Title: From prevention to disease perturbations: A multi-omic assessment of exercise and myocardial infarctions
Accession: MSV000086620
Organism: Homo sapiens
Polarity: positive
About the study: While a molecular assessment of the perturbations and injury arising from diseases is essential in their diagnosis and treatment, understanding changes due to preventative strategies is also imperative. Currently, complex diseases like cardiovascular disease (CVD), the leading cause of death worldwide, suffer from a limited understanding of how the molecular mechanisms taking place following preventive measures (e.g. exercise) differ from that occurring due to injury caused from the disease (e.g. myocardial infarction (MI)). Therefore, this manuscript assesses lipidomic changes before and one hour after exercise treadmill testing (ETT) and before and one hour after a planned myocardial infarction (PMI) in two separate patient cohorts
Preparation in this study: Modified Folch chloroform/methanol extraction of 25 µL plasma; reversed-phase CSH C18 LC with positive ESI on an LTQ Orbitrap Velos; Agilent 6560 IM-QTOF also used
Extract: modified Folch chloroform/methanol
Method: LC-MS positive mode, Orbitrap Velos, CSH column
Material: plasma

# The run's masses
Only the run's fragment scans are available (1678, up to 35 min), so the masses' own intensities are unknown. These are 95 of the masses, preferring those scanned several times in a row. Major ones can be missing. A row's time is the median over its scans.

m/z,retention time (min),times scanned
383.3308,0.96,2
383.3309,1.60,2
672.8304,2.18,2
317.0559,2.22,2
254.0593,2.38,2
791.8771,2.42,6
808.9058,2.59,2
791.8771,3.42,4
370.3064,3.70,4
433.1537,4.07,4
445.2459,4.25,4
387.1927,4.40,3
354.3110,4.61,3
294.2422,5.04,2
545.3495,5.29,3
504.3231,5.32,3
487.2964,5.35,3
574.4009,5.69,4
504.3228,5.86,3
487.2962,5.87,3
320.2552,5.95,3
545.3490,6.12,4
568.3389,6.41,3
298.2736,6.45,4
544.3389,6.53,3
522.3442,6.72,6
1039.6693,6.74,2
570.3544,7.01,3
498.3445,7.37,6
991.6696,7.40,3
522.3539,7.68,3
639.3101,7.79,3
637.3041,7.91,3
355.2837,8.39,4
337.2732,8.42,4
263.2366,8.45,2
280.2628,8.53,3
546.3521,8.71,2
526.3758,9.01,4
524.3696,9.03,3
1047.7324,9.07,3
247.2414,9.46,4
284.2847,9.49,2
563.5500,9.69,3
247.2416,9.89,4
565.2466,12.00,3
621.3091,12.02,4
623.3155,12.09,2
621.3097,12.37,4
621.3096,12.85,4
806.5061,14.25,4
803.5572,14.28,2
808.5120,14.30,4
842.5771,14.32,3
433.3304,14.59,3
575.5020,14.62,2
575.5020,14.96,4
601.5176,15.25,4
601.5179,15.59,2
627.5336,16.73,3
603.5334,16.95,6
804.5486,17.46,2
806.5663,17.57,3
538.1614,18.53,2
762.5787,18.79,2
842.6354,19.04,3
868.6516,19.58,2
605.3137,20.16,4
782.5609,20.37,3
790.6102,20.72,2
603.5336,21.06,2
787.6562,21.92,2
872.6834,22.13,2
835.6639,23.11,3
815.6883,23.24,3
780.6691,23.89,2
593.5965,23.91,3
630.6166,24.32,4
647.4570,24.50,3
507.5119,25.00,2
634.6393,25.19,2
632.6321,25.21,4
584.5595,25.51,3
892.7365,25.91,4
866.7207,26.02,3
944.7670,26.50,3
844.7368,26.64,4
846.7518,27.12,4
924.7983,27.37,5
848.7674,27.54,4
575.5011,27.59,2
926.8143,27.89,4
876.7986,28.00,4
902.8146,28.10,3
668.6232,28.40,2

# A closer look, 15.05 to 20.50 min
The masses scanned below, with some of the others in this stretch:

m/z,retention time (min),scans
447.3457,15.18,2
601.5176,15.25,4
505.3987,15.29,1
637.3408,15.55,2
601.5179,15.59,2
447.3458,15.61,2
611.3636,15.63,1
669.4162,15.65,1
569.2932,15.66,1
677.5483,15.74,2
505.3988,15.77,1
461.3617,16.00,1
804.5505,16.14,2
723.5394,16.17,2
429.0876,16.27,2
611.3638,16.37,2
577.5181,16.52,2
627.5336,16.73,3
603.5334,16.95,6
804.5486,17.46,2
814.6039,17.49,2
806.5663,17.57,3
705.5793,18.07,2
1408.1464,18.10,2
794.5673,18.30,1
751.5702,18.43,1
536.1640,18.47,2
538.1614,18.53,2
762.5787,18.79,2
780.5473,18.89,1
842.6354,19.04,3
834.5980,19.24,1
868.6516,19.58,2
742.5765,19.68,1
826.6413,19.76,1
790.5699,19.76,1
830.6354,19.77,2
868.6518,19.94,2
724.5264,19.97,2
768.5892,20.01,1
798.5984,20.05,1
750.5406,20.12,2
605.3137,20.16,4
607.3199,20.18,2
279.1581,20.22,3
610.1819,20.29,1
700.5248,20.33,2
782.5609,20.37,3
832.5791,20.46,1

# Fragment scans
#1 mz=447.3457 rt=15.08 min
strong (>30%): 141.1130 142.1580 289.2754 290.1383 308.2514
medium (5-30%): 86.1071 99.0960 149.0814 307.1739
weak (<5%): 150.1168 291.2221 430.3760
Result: Ion formula probably C28H47O4+. This scan alone may not settle the call. Some main peaks are unassigned, so the spectrum may be mixed.

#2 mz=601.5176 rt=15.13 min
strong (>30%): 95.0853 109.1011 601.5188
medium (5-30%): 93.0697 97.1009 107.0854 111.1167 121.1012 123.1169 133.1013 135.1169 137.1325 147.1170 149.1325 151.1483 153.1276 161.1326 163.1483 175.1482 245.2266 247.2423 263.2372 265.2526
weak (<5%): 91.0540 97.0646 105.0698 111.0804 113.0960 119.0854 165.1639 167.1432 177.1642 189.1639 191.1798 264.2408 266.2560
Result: Likely formula C39H70O5 ([M+H-H2O]+, ion C39H69O4+). (p = 0.84).
Peak formulas, by exact mass: m/z 601.5188 C39H69O4+ precursor | m/z 265.2526 C18H33O+ | m/z 263.2372 C18H31O+ | m/z 247.2423 C18H31+ | m/z 245.2266 C18H29+ | m/z 189.1639 C14H21+ | m/z 177.1642 C13H21+ | m/z 175.1482 C13H19+ | m/z 165.1639 C12H21+ | m/z 163.1483 C12H19+ | m/z 161.1326 C12H17+ | m/z 153.1276 C10H17O+ | m/z 151.1483 C11H19+ | m/z 149.1325 C11H17+ | m/z 147.1170 C11H15+ | m/z 137.1325 C10H17+ | m/z 135.1169 C10H15+ | m/z 133.1013 C10H13+ | m/z 123.1169 C9H15+ | m/z 121.1012 C9H13+ | m/z 119.0854 C9H11+ | m/z 111.1167 C8H15+ | m/z 111.0804 C7H11O+ | m/z 109.1011 C8H13+ | m/z 107.0854 C8H11+ | m/z 105.0698 C8H9+ | m/z 97.1009 C7H13+ | m/z 97.0646 C6H9O+ | m/z 95.0853 C7H11+ | m/z 93.0697 C7H9+ | m/z 91.0540 C7H7+

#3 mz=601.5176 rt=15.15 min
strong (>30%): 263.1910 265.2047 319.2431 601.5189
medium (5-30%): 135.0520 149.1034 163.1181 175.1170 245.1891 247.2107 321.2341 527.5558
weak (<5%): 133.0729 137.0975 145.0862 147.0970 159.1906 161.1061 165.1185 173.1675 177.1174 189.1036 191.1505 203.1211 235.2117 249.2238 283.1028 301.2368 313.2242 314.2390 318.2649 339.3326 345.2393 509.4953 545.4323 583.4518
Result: Ion formula probably C39H69O4+. This scan alone may not settle the call.

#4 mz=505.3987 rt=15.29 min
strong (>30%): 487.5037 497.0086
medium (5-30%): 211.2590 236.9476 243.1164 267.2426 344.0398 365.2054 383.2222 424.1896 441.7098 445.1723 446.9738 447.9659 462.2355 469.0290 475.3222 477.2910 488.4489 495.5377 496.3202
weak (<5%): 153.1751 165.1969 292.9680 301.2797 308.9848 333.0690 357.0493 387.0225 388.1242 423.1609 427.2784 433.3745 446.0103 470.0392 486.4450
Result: Reads as siloxane background ion. This scan alone may not settle the call. (p = 0.93)

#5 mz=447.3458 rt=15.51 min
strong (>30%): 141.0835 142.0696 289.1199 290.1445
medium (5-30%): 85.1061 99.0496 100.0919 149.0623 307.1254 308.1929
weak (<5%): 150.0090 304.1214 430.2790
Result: Ion formula probably C28H47O4+. This scan alone may not settle the call. Some main peaks are unassigned, so the spectrum may be mixed.

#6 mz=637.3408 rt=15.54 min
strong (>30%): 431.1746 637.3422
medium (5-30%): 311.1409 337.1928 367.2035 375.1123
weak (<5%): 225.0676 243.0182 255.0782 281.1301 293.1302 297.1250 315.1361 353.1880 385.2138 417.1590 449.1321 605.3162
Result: Formula candidates: C34H55O7P2+, score 0.59. If right, neutral C34H54O7P2, [M+H]+. If C34H55O7P2+: assigned product ions: 431.1746 C20H33O6P2+, 375.1123 C16H25O6P2+, 367.2035 C20H32O4P+, 353.1880 C19H30O4P+, 337.1928 C19H30O3P+, 311.1409 C16H24O4P+, 281.1301 C15H22O3P+, 255.0782 C12H16O4P+.

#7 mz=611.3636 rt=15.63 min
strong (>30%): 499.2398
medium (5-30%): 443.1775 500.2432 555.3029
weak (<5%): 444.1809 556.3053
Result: Ion formula probably C40H52O3P+. (p = 0.66).
Structure candidates for C40H51O3P [M+H]+, most likely first: CC(C)(C)c1ccc(OP(Oc2ccc(-c3ccccc3)cc2)Oc2ccc(C(C)(C)C)cc2C(C)(C)C)c(C(C)(C)C)c1 (in silico) (10%) | not listed (90%)
Peak formulas, by exact mass: m/z 555.3029 C36H44O3P+ (loss of C4H8) | m/z 499.2398 C32H36O3P+ | m/z 443.1775 C28H28O3P+

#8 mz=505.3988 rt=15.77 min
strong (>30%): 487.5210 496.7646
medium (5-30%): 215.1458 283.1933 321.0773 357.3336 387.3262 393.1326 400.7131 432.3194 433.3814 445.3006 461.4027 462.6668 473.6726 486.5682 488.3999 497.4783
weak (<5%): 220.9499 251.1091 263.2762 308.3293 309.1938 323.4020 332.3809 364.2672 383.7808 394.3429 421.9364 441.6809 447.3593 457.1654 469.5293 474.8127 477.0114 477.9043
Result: Reads as siloxane background ion. This scan alone may not settle the call. (p = 0.93)

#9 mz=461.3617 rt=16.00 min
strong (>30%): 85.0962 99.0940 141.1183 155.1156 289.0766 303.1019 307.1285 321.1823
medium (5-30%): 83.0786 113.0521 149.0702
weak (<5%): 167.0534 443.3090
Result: The ion is C29H49O4+. This scan alone may not settle the call. Some main peaks are unassigned, so the spectrum may be mixed.

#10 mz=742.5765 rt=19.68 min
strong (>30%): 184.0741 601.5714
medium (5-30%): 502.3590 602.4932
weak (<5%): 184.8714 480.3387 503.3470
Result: [M+H]+ of PC O-34:3, C42H80NO7P (rule-based lipid annotation).
Peak formulas, by exact mass: m/z 602.4932 C34H69NO5P+ | m/z 184.0741 C5H15NO4P+

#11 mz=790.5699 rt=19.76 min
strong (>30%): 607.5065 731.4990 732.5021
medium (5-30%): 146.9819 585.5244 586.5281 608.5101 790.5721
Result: Likely formula C44H82NO7P ([M+Na]+, ion C44H82NNaO7P+). (p = 0.73). Class: Glycerophospholipids.
Peak formulas, by exact mass: m/z 790.5721 C44H82NNaO7P+ precursor | m/z 731.4990 C41H73NaO7P+ (loss of C3H9N) | m/z 146.9819 C2H5NaO4P+

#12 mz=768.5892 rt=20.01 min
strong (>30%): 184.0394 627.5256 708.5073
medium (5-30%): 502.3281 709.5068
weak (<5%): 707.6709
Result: Likely formula C44H82NO7P ([M+H]+, ion C44H83NO7P+). (p = 0.78).
Peak formulas, by exact mass: m/z 708.5073 C41H73O7P+• | m/z 502.3281 C26H49NO6P+ | m/z 184.0394 C11H6NO2+

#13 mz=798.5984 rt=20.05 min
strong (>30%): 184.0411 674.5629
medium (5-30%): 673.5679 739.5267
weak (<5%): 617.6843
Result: Ion formula probably C45H85NO8P+. This scan alone may not settle the call.

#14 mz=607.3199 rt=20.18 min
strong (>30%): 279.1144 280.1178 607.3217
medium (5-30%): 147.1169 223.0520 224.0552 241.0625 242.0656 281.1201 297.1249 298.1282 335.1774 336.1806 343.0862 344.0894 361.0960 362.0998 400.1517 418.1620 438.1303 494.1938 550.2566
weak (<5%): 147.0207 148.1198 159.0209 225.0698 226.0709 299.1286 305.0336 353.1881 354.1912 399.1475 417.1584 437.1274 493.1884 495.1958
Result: Ion formula probably C33H51O6P2+. What was isolated is the M+2 isotope of that ion.

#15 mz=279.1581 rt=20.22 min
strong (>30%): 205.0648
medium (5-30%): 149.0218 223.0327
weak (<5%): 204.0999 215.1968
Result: The ion is C16H23O4+. This scan alone may not settle the call. Some main peaks are unassigned, so the spectrum may be mixed.

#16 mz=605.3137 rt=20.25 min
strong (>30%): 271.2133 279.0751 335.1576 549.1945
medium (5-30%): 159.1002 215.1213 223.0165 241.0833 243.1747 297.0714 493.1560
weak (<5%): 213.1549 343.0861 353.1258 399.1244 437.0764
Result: The ion is C33H51O6P2+. This scan alone may not settle the call. Some main peaks are unassigned, so the spectrum may be mixed.

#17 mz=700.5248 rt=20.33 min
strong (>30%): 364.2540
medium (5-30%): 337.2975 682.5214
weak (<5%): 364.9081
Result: Ion formula probably C39H75NO7P+. This scan alone may not settle the call. (p = 0.85)

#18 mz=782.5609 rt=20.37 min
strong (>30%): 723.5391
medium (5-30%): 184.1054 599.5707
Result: The ion is C42H82NNaO8P+. This scan alone may not settle the call.

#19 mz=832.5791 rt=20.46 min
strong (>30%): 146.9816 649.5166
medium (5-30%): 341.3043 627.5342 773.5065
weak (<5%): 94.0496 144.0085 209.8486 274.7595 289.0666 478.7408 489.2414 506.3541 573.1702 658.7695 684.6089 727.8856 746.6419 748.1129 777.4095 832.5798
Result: The ion is C46H84NNaO8P+. (p = 0.91). Class: Glycerophospholipids.
Peak formulas, by exact mass: m/z 832.5798 C46H84NNaO8P+ precursor | m/z 773.5065 C43H75NaO8P+ (loss of C3H9N) | m/z 341.3043 C21H41O3+ | m/z 146.9816 C2H5NaO4P+

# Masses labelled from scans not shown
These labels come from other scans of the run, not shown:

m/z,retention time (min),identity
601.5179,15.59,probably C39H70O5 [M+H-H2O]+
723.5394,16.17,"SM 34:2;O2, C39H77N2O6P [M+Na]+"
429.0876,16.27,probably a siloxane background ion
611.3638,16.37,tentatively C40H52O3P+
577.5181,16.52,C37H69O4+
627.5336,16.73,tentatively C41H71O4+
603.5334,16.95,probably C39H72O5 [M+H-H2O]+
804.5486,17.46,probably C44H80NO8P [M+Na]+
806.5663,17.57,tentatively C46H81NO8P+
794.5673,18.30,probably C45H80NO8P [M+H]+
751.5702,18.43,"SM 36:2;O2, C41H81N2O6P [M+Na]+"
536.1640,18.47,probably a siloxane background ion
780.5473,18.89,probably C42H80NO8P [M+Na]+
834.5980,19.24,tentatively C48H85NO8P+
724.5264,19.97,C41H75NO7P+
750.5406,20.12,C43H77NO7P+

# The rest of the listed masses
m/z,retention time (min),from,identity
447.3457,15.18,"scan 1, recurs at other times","tentatively C28H47O4+ (the spectrum may be mixed) (perhaps background, or a peak's tail)"
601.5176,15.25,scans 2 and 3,probably C39H70O5 [M+H-H2O]+
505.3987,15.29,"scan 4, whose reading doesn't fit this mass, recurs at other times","no label (perhaps background, or a peak's tail)"
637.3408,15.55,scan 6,no label
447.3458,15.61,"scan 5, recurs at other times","tentatively C28H47O4+ (the spectrum may be mixed) (perhaps background, or a peak's tail)"
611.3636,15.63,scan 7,tentatively C40H52O3P+
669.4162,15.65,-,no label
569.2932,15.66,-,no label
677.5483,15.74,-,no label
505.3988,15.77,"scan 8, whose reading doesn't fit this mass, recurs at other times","no label (perhaps background, or a peak's tail)"
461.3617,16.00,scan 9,probably C29H49O4+ (the spectrum may be mixed)
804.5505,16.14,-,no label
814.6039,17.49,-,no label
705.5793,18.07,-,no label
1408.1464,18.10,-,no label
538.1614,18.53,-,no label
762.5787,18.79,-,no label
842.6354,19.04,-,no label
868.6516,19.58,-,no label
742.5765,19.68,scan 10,"PC O-34:3, C42H80NO7P [M+H]+"
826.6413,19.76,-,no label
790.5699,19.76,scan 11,probably C44H82NO7P [M+Na]+
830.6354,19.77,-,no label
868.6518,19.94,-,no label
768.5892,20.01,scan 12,probably C44H82NO7P [M+H]+
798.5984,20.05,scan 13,tentatively C45H85NO8P+
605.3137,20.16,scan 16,probably C33H51O6P2+ (the spectrum may be mixed)
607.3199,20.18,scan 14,perhaps an isotope peak of C33H51O6P2+
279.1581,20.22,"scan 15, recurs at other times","probably C16H23O4+ (the spectrum may be mixed) (perhaps background, or a peak's tail)"
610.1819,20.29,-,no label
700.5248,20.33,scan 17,tentatively C39H75NO7P+
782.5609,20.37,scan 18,probably C42H82NNaO8P+
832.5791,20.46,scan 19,C46H84NNaO8P+